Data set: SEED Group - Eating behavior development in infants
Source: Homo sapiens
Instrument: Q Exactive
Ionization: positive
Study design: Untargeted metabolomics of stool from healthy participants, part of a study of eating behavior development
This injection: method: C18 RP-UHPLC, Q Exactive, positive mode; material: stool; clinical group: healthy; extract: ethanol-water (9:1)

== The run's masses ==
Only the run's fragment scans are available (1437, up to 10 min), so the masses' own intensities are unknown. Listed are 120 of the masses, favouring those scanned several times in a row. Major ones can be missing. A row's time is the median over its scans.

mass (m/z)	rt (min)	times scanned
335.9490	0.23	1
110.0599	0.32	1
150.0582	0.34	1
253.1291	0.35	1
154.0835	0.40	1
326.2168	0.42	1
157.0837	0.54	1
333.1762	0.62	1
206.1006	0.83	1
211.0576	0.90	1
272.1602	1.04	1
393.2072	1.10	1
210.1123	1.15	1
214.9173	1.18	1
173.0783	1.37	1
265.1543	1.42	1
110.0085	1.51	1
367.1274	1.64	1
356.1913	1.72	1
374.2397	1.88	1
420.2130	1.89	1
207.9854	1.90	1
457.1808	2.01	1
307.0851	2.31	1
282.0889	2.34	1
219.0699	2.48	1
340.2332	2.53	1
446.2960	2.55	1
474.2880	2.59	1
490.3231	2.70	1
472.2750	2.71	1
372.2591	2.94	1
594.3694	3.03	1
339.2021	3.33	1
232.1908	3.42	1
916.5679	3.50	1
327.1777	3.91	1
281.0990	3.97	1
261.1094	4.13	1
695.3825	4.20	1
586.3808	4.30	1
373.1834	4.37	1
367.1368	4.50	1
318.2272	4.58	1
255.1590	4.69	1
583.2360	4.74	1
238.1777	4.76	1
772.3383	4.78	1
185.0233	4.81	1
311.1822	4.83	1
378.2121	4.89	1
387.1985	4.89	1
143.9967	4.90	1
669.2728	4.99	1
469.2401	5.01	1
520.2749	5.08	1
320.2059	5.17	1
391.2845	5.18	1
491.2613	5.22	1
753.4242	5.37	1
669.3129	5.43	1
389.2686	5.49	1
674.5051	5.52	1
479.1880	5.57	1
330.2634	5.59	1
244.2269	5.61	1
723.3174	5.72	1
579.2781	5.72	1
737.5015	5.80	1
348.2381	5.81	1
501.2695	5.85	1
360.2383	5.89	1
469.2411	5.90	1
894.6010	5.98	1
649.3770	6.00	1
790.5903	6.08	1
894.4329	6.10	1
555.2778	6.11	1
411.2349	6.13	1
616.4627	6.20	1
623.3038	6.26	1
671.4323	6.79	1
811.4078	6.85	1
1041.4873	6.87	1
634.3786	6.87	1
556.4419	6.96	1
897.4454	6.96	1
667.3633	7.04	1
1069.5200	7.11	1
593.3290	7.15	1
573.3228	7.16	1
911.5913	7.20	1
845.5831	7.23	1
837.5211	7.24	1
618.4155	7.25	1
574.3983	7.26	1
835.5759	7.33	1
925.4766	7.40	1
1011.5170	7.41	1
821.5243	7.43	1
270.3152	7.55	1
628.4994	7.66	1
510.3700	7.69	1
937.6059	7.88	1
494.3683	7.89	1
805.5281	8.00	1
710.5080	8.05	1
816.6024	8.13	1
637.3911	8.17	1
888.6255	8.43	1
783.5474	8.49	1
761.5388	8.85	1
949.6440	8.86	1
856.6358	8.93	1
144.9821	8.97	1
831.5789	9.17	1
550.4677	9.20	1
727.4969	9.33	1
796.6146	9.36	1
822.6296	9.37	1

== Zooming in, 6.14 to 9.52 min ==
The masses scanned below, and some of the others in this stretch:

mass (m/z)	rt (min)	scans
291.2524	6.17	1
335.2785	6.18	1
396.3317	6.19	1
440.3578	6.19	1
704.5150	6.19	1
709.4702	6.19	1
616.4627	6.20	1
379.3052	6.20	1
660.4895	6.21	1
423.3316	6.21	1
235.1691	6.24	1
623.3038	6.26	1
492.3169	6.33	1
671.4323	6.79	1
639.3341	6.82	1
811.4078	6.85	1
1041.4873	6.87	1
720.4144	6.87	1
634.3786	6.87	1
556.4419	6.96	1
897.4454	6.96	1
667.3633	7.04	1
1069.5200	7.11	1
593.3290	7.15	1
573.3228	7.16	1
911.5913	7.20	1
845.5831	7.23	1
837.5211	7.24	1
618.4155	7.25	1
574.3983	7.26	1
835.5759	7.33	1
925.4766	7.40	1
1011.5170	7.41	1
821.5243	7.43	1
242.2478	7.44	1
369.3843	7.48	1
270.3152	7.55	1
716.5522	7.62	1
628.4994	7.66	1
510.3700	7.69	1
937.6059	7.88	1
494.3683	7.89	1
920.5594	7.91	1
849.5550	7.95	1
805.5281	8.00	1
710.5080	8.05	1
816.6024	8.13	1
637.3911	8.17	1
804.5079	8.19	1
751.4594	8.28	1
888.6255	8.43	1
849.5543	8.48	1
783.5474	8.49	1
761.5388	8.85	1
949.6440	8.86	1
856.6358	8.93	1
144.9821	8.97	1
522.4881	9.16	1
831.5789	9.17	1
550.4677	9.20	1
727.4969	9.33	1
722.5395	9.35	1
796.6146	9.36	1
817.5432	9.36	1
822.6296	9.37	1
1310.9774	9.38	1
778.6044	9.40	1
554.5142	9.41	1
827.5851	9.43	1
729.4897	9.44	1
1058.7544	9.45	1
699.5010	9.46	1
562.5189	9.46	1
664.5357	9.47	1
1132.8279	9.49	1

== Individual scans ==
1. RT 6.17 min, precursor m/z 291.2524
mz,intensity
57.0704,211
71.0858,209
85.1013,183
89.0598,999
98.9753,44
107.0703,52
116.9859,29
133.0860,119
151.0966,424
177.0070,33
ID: [M+H]+ of C16H34O4; a weak lead is 2-[2-(2-decoxyethoxy)ethoxy]ethanol, CCCCCCCCCCOCCOCCOCCO or something close to it. Class: Organooxygen compounds.

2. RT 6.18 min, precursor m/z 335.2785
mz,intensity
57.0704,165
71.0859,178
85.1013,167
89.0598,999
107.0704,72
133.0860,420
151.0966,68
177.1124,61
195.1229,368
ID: [M+H]+ of C18H38O5; a weak lead is 2-[2-[2-(2-decoxyethoxy)ethoxy]ethoxy]ethanol, CCCCCCCCCCOCCOCCOCCOCCO or something close to it. Class: Organooxygen compounds.

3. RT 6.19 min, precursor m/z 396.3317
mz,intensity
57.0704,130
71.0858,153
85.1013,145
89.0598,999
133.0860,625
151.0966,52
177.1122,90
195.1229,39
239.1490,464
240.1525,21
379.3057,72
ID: [M+NH4]+ of C20H42O6; a weak lead is 2-[2-[2-[2-(2-decoxyethoxy)ethoxy]ethoxy]ethoxy]ethanol, CCCCCCCCCCOCCOCCOCCOCCOCCO or something close to it. Class: Organooxygen compounds.

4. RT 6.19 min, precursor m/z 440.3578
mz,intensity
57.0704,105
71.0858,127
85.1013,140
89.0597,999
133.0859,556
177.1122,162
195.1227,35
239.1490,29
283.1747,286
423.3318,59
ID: [M+NH4]+ of C22H46O7; a weak lead is CCCCCCCCCCOCCOCCOCCOCCOCCOCCO or something close to it. Class: Organooxygen compounds.

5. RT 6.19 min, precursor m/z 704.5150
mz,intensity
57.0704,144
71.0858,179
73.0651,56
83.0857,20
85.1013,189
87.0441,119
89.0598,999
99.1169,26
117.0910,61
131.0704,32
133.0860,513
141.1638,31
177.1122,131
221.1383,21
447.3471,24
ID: [M+NH4]+ of C34H70O13; a weak lead is CCCCCCCCCCOCCOCCOCCOCCOCCOCCOCCOCCOCCOCCOCCOCCO or something close to it. Class: Organooxygen compounds.

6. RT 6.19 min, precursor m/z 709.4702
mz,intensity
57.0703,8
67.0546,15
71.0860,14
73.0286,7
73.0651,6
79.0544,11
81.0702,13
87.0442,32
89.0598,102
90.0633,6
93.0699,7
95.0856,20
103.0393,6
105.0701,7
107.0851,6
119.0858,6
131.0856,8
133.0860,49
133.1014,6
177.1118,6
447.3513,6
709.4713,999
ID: Comes out with scan 5, and together they fit one molecule, C34H70O13, as [M+NH4]+ there and [M+Na]+ here. So this ion is probably C34H70NaO13+.

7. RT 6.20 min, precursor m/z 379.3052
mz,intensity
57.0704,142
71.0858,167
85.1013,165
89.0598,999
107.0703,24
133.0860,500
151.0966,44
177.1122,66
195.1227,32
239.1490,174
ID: Appears at about the same time as scan 3, and together they fit one molecule, C20H42O6, as [M+NH4]+ there and [M+H]+ here. [M+H]+ of C20H42O6; a weak lead is 2-[2-[2-[2-(2-decoxyethoxy)ethoxy]ethoxy]ethoxy]ethanol, CCCCCCCCCCOCCOCCOCCOCCOCCO or something close to it. Class: Organooxygen compounds.

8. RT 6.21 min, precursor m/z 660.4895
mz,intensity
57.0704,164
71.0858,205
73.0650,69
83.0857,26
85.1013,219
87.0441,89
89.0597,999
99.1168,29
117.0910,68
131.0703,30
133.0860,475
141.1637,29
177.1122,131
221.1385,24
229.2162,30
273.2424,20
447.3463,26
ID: [M+NH4]+ of C32H66O12; a weak lead is CCCCCCCCCCOCCOCCOCCOCCOCCOCCOCCOCCOCCOCCOCCO or something close to it. Class: Organooxygen compounds.

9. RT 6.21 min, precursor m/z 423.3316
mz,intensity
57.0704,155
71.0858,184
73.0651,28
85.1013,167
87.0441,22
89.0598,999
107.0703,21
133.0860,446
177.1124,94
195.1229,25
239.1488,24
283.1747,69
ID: Comes out with scan 4, and the two masses fit one molecule, C22H46O7, as [M+NH4]+ there and [M+H]+ here. [M+H]+ of C22H46O7; a weak lead is CCCCCCCCCCOCCOCCOCCOCCOCCOCCO or something close to it. Class: Organooxygen compounds.

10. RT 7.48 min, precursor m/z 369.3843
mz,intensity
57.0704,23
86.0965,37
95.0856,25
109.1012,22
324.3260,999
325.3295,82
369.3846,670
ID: Neutral losses: C2H7N to 324.3260. Likely Stearamidopropyl dimethylamine, CCCCCCCCCCCCCCCCCC(=O)NCCCN(C)C or a close isomer (C23H48N2O, [M+H]+). Class: Fatty Acyls.

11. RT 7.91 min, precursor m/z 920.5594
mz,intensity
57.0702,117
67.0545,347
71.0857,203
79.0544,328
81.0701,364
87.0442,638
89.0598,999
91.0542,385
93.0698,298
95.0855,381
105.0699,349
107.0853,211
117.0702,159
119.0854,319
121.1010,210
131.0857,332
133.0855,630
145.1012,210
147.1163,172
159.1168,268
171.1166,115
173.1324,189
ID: Small ions: 95.0855 C7H11+, 91.0542 C7H7+, 89.0598 C4H9O2+, 87.0442 C4H7O2+, 81.0701 C6H9+. Often a marker: 91.0542 (benzyl or tropylium), 89.0598 (polyethylene glycol unit); isomers are possible. Formula: undetermined. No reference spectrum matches.

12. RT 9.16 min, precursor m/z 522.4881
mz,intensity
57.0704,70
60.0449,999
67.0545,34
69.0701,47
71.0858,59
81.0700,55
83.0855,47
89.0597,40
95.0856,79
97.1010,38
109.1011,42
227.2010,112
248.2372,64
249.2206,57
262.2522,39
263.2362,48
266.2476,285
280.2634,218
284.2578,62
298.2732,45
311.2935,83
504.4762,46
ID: Likely formula C33H65NO4 ([M+H-H2O]+, ion C33H64NO3+).

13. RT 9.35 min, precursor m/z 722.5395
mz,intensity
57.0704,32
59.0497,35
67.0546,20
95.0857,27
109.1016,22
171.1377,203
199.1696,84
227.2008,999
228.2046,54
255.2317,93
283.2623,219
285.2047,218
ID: Ranked ion formulas (unconfirmed): C38H76NO11+, score 0.55. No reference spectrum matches.

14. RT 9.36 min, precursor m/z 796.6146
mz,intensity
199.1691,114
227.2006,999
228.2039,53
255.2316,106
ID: [M+NH4]+ of C42H82O12; a weak lead is CCCCCCCCCCCC(=O)OCCOCCOCCOCCOCCOCCOCCOCCOCCOC(=O)CCCCCCCCCCC or something close to it.

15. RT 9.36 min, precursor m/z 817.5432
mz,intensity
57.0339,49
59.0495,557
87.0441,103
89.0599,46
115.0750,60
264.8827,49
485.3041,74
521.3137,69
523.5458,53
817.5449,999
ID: Comes out with scan 14, and the two masses fit one molecule, C42H82O12, as [M+NH4]+ there and [M+K]+ here. Going by this scan only: Small ions: 89.0599 C4H9O2+, 87.0441 C4H7O2+, 59.0495 C3H7O+, 57.0339 C3H5O+. Formula: undetermined. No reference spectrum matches.

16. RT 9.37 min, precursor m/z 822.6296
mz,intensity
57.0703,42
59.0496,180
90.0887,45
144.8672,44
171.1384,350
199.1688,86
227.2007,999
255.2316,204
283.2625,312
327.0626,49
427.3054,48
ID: Small ions: 171.1384 C10H19O2+, 59.0496 C3H7O+. Formula: undetermined. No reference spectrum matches.

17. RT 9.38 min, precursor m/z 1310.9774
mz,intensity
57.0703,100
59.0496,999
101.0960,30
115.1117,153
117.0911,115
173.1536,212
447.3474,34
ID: Small ions: 173.1536 C10H21O2+, 117.0911 C6H13O2+, 115.1117 C7H15O+, 59.0496 C3H7O+, 57.0703 C4H9+. Formula: undetermined. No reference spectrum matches.

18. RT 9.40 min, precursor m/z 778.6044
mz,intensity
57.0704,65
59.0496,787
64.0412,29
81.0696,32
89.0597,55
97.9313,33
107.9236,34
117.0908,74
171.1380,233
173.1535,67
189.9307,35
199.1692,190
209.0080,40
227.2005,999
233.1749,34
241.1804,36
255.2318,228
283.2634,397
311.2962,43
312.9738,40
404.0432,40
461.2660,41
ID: Tentative composition C42H84NO11+. Another ion of the same compound would help confirm this.

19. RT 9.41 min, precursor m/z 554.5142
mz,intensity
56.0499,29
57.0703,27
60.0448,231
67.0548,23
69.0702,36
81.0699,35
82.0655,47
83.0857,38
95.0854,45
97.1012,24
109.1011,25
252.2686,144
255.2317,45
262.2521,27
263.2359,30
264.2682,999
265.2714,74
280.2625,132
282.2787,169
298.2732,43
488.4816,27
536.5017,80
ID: Probably Cer 34:1;O3, C34H67NO4, as [M+H]+.

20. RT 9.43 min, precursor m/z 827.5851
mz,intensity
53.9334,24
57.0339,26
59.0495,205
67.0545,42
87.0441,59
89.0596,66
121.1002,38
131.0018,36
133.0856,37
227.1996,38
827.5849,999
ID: Small ions: 89.0596 C4H9O2+, 87.0441 C4H7O2+, 67.0545 C5H7+, 59.0495 C3H7O+, 57.0339 C3H5O+. Often a marker: 89.0596 (polyethylene glycol unit); isomers are possible. Formula: undetermined. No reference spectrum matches.

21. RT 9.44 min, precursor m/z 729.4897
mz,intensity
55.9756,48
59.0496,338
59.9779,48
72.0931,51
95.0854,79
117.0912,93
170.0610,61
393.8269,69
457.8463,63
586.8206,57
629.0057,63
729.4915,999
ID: Likely formula C38H74O10 ([M+K]+, ion C38H74KO10+). Class: Glycerolipids. Another ion of the same compound would help confirm this.

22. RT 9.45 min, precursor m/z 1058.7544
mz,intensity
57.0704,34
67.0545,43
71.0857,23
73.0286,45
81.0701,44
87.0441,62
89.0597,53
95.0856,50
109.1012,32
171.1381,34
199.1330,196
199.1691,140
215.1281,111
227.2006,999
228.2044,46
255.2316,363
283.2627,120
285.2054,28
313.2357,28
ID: Small ions: 89.0597 C4H9O2+, 87.0441 C4H7O2+. Formula: undetermined. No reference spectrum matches.

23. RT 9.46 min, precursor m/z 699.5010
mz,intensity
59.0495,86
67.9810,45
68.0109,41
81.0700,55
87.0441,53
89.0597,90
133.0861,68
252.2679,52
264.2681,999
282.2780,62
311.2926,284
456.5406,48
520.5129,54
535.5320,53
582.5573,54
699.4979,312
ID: Small ions: 89.0597 C4H9O2+, 87.0441 C4H7O2+, 81.0700 C6H9+, 59.0495 C3H7O+. Formula: undetermined. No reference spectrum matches.

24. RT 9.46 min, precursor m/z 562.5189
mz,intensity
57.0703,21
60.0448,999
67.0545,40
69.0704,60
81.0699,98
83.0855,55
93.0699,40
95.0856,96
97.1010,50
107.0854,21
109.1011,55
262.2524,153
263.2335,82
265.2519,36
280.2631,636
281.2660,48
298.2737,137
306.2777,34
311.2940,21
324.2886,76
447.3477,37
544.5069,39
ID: Tentatively the lipid Cer 36:2;O3 (C36H69NO4, [M+H-H2O]+).

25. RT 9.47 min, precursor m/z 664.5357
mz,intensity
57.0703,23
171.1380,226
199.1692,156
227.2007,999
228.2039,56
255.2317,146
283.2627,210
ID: [M+NH4]+ of C36H70O9; a weak lead is CCCCCCCCCCCCCCCC(=O)OCCOCCOCCOCCOCCOCCOC(=O)CCCCCCC or something close to it. Class: Fatty Acyls.
Candidates for C36H70O9 [M+NH4]+, with the chance of each: 0.29 CCCCCCCCCCCCCCCC(=O)OCCOCCOCCOCCOCCOCCOC(=O)CCCCCCC; 0.28 CCCCCCCCCCCC(=O)OCCOCCOCCOCCOCCOCCOC(=O)CCCCCCCCCCC; 0.04 CCCCCCCCCCCCCC(=O)OCCOCCOCCOCCOCCOCCOC(=O)CCCCCCCCC (in silico); 0.39 something else

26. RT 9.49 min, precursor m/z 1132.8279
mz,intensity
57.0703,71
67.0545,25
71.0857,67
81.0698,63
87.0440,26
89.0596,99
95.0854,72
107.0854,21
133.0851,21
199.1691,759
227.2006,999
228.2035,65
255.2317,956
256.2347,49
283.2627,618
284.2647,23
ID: Tentative composition C58H118NO19+.
Candidates for C58H114O19 [M+NH4]+, with the chance of each: 0.16 CCCCCCCCCCCCCC(=O)OCCOCCOCCOCCOCCOCCOCCOCCOCCOCCOCCOCCOCCOCCOCCOCCOC(=O)CCCCCCCCCCC (in silico); 0.84 something else

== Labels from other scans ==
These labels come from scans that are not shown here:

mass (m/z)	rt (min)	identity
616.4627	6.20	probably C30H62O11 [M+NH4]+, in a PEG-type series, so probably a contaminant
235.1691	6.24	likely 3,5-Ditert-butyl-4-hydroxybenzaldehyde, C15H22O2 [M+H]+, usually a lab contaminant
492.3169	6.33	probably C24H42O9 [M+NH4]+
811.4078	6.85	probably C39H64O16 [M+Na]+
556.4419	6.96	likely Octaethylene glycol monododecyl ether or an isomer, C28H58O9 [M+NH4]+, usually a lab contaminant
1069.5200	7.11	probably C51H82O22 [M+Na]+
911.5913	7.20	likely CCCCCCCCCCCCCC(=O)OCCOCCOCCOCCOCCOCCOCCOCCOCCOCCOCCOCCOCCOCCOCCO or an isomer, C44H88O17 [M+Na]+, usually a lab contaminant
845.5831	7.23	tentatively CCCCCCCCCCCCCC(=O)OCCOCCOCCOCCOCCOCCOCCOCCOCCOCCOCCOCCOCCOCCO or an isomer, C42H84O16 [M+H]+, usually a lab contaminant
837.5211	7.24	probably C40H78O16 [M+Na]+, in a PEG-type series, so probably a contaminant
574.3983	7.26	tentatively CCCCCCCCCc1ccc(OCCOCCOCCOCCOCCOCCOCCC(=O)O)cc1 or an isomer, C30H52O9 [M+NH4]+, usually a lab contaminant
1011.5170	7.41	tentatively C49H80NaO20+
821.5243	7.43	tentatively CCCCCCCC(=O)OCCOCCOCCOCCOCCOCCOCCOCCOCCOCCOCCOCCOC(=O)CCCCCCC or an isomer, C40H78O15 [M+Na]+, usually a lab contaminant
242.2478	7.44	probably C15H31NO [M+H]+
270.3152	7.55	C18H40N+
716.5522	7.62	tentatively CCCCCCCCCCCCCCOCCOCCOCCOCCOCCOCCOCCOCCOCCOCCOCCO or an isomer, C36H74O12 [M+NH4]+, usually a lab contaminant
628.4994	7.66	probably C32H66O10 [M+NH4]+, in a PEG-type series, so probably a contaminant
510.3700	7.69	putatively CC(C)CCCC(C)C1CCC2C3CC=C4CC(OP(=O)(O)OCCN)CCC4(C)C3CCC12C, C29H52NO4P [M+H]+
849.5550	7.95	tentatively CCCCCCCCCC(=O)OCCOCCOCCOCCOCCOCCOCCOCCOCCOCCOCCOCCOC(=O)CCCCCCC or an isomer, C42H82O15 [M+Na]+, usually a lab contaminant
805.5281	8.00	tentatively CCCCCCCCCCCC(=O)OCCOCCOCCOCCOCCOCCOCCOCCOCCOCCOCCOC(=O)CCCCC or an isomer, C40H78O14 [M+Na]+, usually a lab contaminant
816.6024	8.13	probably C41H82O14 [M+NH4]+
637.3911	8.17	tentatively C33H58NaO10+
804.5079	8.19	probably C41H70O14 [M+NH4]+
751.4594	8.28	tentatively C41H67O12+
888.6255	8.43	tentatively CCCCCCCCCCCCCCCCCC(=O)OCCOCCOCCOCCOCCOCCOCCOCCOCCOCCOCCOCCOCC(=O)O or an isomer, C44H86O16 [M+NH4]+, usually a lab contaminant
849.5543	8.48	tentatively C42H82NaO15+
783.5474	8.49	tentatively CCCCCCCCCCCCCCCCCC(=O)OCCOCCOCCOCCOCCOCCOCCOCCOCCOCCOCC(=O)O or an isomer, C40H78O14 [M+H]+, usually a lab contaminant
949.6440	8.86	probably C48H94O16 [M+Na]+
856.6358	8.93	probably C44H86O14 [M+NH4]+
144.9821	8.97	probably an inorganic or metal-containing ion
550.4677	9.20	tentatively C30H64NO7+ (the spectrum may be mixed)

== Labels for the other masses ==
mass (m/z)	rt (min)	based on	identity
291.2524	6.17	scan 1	tentatively 2-[2-(2-decoxyethoxy)ethoxy]ethanol or an isomer, C16H34O4 [M+H]+, usually a lab contaminant
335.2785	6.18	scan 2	tentatively 2-[2-[2-(2-decoxyethoxy)ethoxy]ethoxy]ethanol or an isomer, C18H38O5 [M+H]+, usually a lab contaminant
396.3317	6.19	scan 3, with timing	probably [M+NH4]+ of the molecule that gives 379.3052 (C20H42O6), usually a lab contaminant
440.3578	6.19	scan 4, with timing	probably [M+NH4]+ of the molecule that gives 423.3316 (tentatively CCCCCCCCCCOCCOCCOCCOCCOCCOCCO or an isomer), usually a lab contaminant
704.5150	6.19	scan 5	tentatively CCCCCCCCCCOCCOCCOCCOCCOCCOCCOCCOCCOCCOCCOCCOCCO or an isomer, C34H70O13 [M+NH4]+, usually a lab contaminant
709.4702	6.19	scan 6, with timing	probably [M+Na]+ of the molecule that gives 704.5150 (C34H70O13), usually a lab contaminant
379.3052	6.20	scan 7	tentatively 2-[2-[2-[2-(2-decoxyethoxy)ethoxy]ethoxy]ethoxy]ethanol or an isomer, C20H42O6 [M+H]+, usually a lab contaminant
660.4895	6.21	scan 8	tentatively CCCCCCCCCCOCCOCCOCCOCCOCCOCCOCCOCCOCCOCCOCCO or an isomer, C32H66O12 [M+NH4]+, usually a lab contaminant
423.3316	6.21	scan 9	tentatively CCCCCCCCCCOCCOCCOCCOCCOCCOCCO or an isomer, C22H46O7 [M+H]+, usually a lab contaminant
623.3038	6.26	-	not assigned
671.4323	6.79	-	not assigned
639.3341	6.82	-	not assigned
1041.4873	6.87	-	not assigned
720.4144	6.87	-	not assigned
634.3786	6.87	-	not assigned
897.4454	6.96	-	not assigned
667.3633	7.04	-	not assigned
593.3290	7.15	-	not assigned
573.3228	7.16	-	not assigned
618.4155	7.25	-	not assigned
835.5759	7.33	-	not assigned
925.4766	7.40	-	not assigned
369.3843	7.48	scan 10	likely Stearamidopropyl dimethylamine or an isomer, C23H48N2O [M+H]+, usually a lab contaminant
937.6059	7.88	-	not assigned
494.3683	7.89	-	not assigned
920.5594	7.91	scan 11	not assigned
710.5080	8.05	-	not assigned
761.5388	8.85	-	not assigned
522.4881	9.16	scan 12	probably C33H65NO4 [M+H-H2O]+
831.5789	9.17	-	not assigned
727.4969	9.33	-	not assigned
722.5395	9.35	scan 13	not assigned
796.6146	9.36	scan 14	tentatively CCCCCCCCCCCC(=O)OCCOCCOCCOCCOCCOCCOCCOCCOCCOC(=O)CCCCCCCCCCC or an isomer, C42H82O12 [M+NH4]+, usually a lab contaminant
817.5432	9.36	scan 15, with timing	probably [M+K]+ of the molecule that gives 796.6146 (C42H82O12), usually a lab contaminant
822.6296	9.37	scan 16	not assigned
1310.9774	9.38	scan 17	not assigned
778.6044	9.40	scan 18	tentatively C42H84NO11+
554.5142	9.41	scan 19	likely Cer 34:1;O3, C34H67NO4 [M+H]+
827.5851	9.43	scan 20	not assigned
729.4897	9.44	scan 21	probably C38H74O10 [M+K]+
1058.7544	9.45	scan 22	not assigned
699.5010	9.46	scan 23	not assigned
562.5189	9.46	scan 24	tentatively Cer 36:2;O3, C36H69NO4 [M+H-H2O]+
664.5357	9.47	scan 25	tentatively CCCCCCCCCCCCCCCC(=O)OCCOCCOCCOCCOCCOCCOC(=O)CCCCCCC or an isomer, C36H70O9 [M+NH4]+, usually a lab contaminant
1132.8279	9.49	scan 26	tentatively C58H118NO19+

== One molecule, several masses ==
- At 6.19 min, 2 masses probably come from one molecule, tentatively CCCCCCCCCCOCCOCCOCCOCCOCCOCCOCCOCCOCCOCCOCCOCCO or an isomer (C34H70O13), usually a lab contaminant: 704.5150 [M+NH4]+ and 709.4702 [M+Na]+.
- At 6.20 min, 2 masses probably come from one molecule, tentatively 2-[2-[2-[2-(2-decoxyethoxy)ethoxy]ethoxy]ethoxy]ethanol or an isomer (C20H42O6), usually a lab contaminant: 379.3052 [M+H]+ and 396.3317 [M+NH4]+.
- At 6.21 min, 2 masses probably come from one molecule, tentatively CCCCCCCCCCOCCOCCOCCOCCOCCOCCO or an isomer (C22H46O7), usually a lab contaminant: 423.3316 [M+H]+ and 440.3578 [M+NH4]+.
- At 9.36 min, 2 masses probably come from one molecule, tentatively CCCCCCCCCCCC(=O)OCCOCCOCCOCCOCCOCCOCCOCCOCCOC(=O)CCCCCCCCCCC or an isomer (C42H82O12), usually a lab contaminant: 796.6146 [M+NH4]+ and 817.5432 [M+K]+.